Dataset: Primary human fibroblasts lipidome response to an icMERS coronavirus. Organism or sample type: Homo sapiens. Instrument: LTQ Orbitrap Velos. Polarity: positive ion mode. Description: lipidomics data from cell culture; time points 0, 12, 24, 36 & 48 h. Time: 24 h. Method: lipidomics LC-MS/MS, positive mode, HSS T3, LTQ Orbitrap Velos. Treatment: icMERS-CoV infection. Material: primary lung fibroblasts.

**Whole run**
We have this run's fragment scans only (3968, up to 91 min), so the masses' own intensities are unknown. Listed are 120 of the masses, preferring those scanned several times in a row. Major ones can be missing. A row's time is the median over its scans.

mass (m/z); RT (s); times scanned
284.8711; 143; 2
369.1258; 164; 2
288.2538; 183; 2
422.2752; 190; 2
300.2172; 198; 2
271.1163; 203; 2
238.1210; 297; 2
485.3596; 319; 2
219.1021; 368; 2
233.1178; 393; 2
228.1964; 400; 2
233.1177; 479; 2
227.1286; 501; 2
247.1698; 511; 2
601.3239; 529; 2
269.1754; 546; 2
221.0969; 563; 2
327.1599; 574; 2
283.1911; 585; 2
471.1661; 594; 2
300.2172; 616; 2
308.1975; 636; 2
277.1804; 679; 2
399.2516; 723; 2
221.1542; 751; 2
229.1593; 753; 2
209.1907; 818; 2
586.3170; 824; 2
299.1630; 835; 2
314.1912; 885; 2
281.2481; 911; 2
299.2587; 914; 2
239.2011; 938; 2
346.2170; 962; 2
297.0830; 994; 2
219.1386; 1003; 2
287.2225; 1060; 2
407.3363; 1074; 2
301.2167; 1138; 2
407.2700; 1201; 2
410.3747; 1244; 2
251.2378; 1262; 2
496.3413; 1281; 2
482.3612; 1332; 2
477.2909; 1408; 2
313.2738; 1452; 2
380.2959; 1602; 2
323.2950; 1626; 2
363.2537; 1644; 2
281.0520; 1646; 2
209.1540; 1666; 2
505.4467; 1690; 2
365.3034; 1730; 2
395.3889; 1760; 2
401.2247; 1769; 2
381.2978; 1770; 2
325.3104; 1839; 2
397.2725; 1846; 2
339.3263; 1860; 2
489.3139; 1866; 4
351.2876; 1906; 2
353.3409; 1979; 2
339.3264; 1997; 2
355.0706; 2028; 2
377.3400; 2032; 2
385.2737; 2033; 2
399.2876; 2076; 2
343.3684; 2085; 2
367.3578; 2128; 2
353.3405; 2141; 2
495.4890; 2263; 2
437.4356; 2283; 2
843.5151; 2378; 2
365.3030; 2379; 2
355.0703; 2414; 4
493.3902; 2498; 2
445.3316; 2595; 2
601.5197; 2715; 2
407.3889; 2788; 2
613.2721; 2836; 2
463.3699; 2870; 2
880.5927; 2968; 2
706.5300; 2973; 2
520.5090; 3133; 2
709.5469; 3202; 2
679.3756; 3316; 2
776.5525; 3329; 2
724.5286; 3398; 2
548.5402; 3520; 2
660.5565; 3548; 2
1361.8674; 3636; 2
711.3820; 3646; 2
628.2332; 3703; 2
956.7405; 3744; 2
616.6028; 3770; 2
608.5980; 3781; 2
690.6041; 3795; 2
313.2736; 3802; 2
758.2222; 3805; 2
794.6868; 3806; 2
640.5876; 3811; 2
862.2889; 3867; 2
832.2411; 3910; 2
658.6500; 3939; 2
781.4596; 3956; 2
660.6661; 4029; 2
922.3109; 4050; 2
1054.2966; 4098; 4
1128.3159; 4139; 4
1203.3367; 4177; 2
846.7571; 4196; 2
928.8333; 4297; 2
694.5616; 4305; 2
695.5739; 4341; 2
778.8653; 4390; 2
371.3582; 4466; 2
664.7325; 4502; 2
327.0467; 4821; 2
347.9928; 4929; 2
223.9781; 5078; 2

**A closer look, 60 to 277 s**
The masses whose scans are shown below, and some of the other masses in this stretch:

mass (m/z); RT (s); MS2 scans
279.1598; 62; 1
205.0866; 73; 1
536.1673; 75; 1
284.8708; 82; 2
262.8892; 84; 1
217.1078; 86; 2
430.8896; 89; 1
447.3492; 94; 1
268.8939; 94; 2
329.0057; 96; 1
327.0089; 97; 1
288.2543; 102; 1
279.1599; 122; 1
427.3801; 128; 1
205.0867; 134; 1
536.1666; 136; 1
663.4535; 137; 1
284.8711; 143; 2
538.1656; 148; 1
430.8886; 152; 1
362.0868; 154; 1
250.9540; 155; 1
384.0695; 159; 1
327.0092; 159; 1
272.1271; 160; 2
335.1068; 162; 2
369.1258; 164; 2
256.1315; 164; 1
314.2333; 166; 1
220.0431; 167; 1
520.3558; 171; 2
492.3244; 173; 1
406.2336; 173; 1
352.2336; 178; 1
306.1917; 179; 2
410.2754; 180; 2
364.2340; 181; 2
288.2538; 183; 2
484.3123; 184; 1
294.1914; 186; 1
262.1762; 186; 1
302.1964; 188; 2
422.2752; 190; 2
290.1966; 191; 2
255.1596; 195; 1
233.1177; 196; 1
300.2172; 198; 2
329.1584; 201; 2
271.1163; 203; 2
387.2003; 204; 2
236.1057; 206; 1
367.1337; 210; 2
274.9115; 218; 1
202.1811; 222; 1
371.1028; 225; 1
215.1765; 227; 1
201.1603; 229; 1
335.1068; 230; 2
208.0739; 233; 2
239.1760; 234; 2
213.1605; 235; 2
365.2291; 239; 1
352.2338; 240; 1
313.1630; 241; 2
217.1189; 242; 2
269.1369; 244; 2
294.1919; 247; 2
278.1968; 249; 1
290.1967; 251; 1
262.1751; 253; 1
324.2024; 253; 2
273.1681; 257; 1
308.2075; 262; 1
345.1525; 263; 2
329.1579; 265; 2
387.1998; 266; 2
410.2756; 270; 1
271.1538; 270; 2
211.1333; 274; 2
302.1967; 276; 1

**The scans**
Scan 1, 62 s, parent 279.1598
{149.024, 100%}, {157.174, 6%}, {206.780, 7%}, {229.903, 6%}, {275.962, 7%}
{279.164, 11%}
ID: Ion C16H23O4+, likely [M+H]+ of C16H22O4; structure open.
Peaks:
  149.024: C8H5O3+

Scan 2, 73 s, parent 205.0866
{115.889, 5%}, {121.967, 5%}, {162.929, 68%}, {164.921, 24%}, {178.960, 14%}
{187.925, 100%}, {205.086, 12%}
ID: Reads as inorganic or metal-containing ion.

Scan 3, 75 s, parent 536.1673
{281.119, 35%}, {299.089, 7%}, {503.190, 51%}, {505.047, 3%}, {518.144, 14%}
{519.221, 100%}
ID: Reads as siloxane background ion. This scan alone may not settle the call.

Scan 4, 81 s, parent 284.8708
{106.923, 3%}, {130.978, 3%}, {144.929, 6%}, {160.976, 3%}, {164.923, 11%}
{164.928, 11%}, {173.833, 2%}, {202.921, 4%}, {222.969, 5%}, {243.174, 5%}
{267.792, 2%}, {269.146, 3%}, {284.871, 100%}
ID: Reads as inorganic or metal-containing ion.

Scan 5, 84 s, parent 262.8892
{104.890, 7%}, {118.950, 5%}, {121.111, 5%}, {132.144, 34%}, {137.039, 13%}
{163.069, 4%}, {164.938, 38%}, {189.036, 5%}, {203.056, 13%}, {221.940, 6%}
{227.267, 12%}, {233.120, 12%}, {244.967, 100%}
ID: Reads as inorganic or metal-containing ion. This scan alone may not settle the call.

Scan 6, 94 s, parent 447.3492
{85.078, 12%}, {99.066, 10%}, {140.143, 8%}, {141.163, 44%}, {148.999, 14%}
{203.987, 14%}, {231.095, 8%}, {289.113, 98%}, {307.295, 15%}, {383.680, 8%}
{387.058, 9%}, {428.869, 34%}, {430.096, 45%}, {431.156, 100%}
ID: Fragments with one fitting formula: 141.163 C10H21+, 140.143 C9H18N+, 99.066 C3H7N4+.

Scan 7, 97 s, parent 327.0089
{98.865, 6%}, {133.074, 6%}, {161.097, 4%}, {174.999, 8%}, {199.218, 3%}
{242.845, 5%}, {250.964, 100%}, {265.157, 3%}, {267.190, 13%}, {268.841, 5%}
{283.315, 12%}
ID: Tentative composition C9H19Cl3O4P+. This scan alone may not settle the call.

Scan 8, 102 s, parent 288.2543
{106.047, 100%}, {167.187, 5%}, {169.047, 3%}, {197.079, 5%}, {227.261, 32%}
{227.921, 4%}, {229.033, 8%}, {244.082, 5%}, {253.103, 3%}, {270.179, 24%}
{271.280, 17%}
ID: Tentative composition C16H34NO3+. Some main peaks are unassigned, so the spectrum may be mixed.

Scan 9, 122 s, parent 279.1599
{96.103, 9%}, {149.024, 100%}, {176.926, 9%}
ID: Ion C16H23O4+, likely [M+H]+ of C16H22O4; structure open.
Peaks:
  149.024: C8H5O3+
Possible structures for C16H22O4 [M+H]+ (probability):
  Dibutyl phthalate, CCCCOC(=O)c1ccccc1C(=O)OCCCC (0.30)
  Diisobutyl phthalate, CC(C)COC(=O)c1ccccc1C(=O)OCC(C)C (0.06)
  Octyl hydrogen phthalate, CCCCCCCCOC(=O)c1ccccc1C(=O)O (0.05)
  other (0.59)

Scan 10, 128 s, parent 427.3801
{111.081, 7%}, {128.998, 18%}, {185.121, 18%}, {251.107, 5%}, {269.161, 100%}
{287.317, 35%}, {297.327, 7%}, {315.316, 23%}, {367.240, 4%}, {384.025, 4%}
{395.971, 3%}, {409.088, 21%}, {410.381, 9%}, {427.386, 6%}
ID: Tentative composition C26H51O4+. This scan alone may not settle the call. Some main peaks are unassigned, so the spectrum may be mixed.

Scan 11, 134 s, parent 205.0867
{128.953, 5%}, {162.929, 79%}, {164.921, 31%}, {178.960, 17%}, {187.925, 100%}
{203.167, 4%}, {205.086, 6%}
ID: Reads as inorganic or metal-containing ion.

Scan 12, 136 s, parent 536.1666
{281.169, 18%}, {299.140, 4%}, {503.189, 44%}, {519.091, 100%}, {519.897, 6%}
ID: Reads as siloxane background ion. This scan alone may not settle the call.

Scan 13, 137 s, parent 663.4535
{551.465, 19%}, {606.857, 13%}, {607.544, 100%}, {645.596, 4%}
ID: Composition C42H64O4P+; not identified further. This scan alone may not settle the call. Some main peaks are unassigned, so the spectrum may be mixed.

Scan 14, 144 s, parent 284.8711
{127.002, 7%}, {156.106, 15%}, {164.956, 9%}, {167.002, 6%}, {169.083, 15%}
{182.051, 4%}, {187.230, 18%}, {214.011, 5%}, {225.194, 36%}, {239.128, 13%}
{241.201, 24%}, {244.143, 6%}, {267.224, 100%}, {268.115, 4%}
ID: Reads as inorganic or metal-containing ion. This scan alone may not settle the call.

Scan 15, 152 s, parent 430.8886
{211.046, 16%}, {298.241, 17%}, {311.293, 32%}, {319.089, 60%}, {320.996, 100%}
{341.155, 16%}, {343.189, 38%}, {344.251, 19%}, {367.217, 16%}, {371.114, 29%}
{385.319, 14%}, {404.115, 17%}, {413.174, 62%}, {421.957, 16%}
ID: Reads as inorganic or metal-containing ion. This scan alone may not settle the call.

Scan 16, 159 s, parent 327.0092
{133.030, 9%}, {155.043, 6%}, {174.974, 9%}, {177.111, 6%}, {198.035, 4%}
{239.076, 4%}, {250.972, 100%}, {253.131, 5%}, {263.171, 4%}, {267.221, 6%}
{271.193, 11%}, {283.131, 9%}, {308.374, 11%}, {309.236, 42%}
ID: Tentative composition C9H19Cl3O4P+. This scan alone may not settle the call. Some main peaks are unassigned, so the spectrum may be mixed.

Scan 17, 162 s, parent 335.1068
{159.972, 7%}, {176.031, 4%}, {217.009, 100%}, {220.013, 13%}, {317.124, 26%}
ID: Composition C16H19N2O4S+; not identified further. This scan alone may not settle the call.

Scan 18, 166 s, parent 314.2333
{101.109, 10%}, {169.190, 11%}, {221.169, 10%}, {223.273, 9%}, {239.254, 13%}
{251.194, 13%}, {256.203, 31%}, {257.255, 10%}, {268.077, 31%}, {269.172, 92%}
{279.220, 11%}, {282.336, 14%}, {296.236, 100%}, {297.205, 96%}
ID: Tentative composition C17H32NO4+. This scan alone may not settle the call.

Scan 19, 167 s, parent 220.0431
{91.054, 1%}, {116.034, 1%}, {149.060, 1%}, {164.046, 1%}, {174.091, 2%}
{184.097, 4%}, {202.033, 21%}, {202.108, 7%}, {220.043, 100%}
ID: Ion C11H10NO2S+, likely [M+H]+ of C11H9NO2S; structure open. This scan alone may not settle the call.
Peaks:
  91.054: C7H7+
  202.033: C11H8NOS+ (H2O lost)
  220.043: C11H10NO2S+ (precursor)

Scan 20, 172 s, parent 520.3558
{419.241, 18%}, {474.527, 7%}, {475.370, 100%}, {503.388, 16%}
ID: Tentative composition C30H51NO4P+. This scan alone may not settle the call.

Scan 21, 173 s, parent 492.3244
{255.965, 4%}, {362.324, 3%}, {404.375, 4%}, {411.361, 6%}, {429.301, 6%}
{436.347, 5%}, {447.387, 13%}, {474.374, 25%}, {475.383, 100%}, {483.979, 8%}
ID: Tentative composition C28H47NO4P+. Another ion of the same compound would help confirm this. Some main peaks are unassigned, so the spectrum may be mixed.

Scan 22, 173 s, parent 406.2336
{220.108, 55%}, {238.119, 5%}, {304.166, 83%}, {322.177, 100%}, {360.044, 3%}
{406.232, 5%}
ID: Tentative formulas, best first: C21H32N3O5+ 0.56. The first would be C21H31N3O5 as [M+H]+. Under C21H32N3O5+: assigned product ions: 322.177 C16H24N3O4+, 304.166 C16H22N3O3+, 238.119 C11H16N3O3+, 220.108 C11H14N3O2+.

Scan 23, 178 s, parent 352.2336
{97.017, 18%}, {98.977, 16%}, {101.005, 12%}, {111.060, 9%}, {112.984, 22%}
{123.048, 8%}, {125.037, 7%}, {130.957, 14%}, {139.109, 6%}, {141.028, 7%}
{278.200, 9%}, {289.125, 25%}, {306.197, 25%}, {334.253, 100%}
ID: Composition C16H34NO7+; not identified further. This scan alone may not settle the call. Some main peaks are unassigned, so the spectrum may be mixed.

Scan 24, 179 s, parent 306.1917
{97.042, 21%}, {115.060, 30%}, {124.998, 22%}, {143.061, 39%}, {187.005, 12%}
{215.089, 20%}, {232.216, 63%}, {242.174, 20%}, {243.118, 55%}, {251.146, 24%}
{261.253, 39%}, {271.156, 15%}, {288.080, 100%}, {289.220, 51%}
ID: Fragments with one fitting formula: 143.061 C9H7N2+.

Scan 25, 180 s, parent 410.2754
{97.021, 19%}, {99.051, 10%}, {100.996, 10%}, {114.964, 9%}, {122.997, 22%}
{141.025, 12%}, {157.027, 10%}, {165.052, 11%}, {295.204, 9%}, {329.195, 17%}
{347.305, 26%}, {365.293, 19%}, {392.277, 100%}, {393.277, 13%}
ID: Tentative composition C19H40NO8+. This scan alone may not settle the call. Some main peaks are unassigned, so the spectrum may be mixed.

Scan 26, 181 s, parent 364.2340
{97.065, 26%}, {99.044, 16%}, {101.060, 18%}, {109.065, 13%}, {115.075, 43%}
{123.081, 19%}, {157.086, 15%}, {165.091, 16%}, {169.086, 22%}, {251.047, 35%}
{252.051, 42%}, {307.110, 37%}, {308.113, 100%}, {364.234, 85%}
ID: Tentative composition C17H34NO7+.
Peaks:
  97.065: C6H9O+
  99.044: C5H7O2+
  101.060: C5H9O2+
  109.065: C7H9O+
  115.075: C6H11O2+
  123.081: C8H11O+
  157.086: C8H13O3+
  165.091: C10H13O2+
  169.086: C9H13O3+
  364.234: C17H34NO7+ (precursor)

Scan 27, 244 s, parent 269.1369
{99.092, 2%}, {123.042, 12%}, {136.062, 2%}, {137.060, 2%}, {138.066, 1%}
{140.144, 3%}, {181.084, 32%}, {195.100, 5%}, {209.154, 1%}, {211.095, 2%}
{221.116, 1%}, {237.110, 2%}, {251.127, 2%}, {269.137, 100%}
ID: Ion C12H22NaO5+, likely [M+Na]+ of C12H22O5; structure open.
Peaks:
  123.042: C5H8NaO2+
  137.060: C8H9O2+
  181.084: C8H14NaO3+ (C4H8O2 lost)
  195.100: C9H16NaO3+ (C3H6O2 lost)
  211.095: C9H16NaO4+ (C3H6O lost)
  237.110: C11H18NaO4+ (CH4O lost)
  269.137: C12H22NaO5+ (precursor)

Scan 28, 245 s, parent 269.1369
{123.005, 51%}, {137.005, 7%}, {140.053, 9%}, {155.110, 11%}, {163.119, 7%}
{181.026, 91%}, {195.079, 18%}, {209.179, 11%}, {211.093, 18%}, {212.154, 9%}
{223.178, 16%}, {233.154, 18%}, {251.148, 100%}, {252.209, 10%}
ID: Composition C12H22NaO5+; not identified further. This scan alone may not settle the call. Some main peaks are unassigned, so the spectrum may be mixed.

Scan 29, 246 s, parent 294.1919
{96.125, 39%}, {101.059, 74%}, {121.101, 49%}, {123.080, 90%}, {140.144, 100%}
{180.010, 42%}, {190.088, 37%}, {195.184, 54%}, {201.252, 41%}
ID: Tentative composition C13H28NO6+. This spectrum alone may not be enough to confirm it.
Peaks:
  101.059: C5H9O2+
  121.101: C9H13+
  123.080: C8H11O+

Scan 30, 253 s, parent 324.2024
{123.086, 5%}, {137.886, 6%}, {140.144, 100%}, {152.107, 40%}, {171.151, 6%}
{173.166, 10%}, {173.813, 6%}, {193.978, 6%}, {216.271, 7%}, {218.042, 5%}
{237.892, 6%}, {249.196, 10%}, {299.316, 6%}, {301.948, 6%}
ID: Fragments with one fitting formula: 173.166 C9H21N2O+, 140.144 C9H18N+. Tentative formulas, best first: C14H30NO7+ 0.13.

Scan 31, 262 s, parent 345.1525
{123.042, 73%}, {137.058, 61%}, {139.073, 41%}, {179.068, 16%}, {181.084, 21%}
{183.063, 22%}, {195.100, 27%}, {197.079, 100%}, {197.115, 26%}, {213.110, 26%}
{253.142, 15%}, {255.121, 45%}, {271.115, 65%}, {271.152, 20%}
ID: Ion C14H26NaO8+, likely [M+Na]+ of C14H26O8; structure open.
Peaks:
  123.042: C5H8NaO2+
  137.058: C6H10NaO2+
  139.073: C6H12NaO2+
  179.068: C8H12NaO3+
  181.084: C8H14NaO3+
  183.063: C7H12NaO4+
  195.100: C9H16NaO3+
  197.079: C8H14NaO4+
  197.115: C9H18NaO3+
  213.110: C9H18NaO4+
  253.142: C12H22NaO4+ (C2H4O4 lost)
  255.121: C11H20NaO5+ (C3H6O3 lost)
  271.115: C11H20NaO6+ (C3H6O2 lost)
  271.152: C12H24NaO5+ (C2H2O3 lost)

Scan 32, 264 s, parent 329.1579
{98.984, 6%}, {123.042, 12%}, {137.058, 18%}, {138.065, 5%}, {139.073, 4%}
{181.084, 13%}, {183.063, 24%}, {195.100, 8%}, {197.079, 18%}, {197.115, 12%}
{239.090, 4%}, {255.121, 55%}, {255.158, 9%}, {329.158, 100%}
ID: Precursor loses C2H2O3 to 255.158, C5H8O4 to 197.115. Tentative formulas, best first: C14H26NaO7+ 0.11.

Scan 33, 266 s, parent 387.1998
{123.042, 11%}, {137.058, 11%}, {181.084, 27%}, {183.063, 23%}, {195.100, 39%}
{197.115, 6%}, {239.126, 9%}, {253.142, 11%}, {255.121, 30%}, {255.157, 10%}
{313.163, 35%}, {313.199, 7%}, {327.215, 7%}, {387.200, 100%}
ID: Ion C17H32NaO8+, likely [M+Na]+ of C17H32O8; structure open.
Peaks:
  123.042: C5H8NaO2+
  137.058: C6H10NaO2+
  181.084: C8H14NaO3+
  183.063: C7H12NaO4+
  195.100: C9H16NaO3+
  197.115: C9H18NaO3+
  239.126: C11H20NaO4+
  253.142: C12H22NaO4+
  255.121: C11H20NaO5+
  255.157: C12H24NaO4+
  313.163: C14H26NaO6+ (C3H6O2 lost)
  313.199: C15H30NaO5+ (C2H2O3 lost)
  387.200: C17H32NaO8+ (precursor)

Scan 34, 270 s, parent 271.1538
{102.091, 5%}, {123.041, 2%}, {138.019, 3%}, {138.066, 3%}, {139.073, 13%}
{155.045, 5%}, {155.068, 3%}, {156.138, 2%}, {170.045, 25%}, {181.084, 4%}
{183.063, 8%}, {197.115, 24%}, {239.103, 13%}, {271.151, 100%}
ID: Fragments with one fitting formula: 138.066 C6H8N3O+.

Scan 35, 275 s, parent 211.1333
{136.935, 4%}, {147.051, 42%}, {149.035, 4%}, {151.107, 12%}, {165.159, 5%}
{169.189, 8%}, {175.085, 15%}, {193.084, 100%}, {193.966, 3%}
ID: Composition C12H19O3+; not identified further. This scan alone may not settle the call. Some main peaks are unassigned, so the spectrum may be mixed.

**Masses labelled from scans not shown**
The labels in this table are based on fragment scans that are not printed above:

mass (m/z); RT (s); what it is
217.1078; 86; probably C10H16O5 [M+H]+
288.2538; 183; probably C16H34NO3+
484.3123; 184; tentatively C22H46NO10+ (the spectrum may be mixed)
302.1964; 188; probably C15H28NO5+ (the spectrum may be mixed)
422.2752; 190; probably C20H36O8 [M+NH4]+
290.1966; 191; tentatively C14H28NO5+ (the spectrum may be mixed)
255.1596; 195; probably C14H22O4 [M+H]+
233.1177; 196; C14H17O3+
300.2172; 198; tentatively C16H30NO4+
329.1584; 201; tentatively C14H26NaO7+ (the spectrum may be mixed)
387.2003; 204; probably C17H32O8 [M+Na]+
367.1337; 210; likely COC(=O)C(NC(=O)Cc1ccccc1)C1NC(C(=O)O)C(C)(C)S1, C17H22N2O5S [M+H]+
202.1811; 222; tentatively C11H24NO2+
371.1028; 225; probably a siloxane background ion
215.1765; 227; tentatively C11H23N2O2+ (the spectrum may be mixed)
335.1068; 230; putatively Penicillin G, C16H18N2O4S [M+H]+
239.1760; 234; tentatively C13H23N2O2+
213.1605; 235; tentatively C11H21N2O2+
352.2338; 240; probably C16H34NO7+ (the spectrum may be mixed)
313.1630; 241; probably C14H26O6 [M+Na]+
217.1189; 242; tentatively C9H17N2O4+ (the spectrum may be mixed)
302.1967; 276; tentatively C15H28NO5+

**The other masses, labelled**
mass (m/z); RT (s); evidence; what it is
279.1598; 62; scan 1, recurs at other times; probably C16H22O4 [M+H]+ (perhaps background, or a peak's tail)
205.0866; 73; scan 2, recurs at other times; probably an inorganic or metal-containing ion (perhaps background, or a peak's tail)
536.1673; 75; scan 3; probably a siloxane background ion
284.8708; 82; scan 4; probably an inorganic or metal-containing ion
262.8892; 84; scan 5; probably an inorganic or metal-containing ion
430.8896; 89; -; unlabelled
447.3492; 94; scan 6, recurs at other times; unlabelled (perhaps background, or a peak's tail)
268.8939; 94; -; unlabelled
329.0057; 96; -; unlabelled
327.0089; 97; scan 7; tentatively C9H19Cl3O4P+
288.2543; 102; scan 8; tentatively C16H34NO3+ (the spectrum may be mixed)
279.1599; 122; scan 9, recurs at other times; probably C16H22O4 [M+H]+ (perhaps background, or a peak's tail)
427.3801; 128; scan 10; tentatively C26H51O4+ (the spectrum may be mixed)
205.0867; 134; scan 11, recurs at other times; probably an inorganic or metal-containing ion (perhaps background, or a peak's tail)
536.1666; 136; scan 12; probably a siloxane background ion
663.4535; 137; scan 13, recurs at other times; probably C42H64O4P+ (the spectrum may be mixed) (perhaps background, or a peak's tail)
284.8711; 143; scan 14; probably an inorganic or metal-containing ion
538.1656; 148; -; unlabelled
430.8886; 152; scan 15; probably an inorganic or metal-containing ion
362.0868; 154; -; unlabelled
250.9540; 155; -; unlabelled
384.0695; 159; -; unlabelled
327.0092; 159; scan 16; tentatively C9H19Cl3O4P+ (the spectrum may be mixed)
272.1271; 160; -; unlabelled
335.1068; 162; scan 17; probably C16H19N2O4S+
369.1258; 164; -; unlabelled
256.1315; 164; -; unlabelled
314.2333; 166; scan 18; tentatively C17H32NO4+
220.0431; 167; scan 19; probably C11H9NO2S [M+H]+
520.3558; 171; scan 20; tentatively C30H51NO4P+
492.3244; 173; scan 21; tentatively C28H47NO4P+ (the spectrum may be mixed)
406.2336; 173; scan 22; unlabelled
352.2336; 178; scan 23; probably C16H34NO7+ (the spectrum may be mixed)
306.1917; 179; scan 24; unlabelled
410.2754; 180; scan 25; tentatively C19H40NO8+ (the spectrum may be mixed)
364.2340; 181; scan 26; tentatively C17H34NO7+
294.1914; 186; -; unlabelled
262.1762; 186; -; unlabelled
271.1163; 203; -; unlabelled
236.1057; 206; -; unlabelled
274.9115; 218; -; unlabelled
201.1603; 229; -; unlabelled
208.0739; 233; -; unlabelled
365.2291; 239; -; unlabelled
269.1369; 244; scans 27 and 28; probably C12H22O5 [M+Na]+
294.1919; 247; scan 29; tentatively C13H28NO6+
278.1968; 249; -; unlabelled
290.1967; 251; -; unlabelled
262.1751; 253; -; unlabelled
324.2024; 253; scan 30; unlabelled
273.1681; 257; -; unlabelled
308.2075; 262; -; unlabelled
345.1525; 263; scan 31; probably C14H26O8 [M+Na]+
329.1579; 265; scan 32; unlabelled
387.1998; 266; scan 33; probably C17H32O8 [M+Na]+
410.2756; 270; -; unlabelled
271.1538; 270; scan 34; unlabelled
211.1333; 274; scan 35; probably C12H19O3+ (the spectrum may be mixed)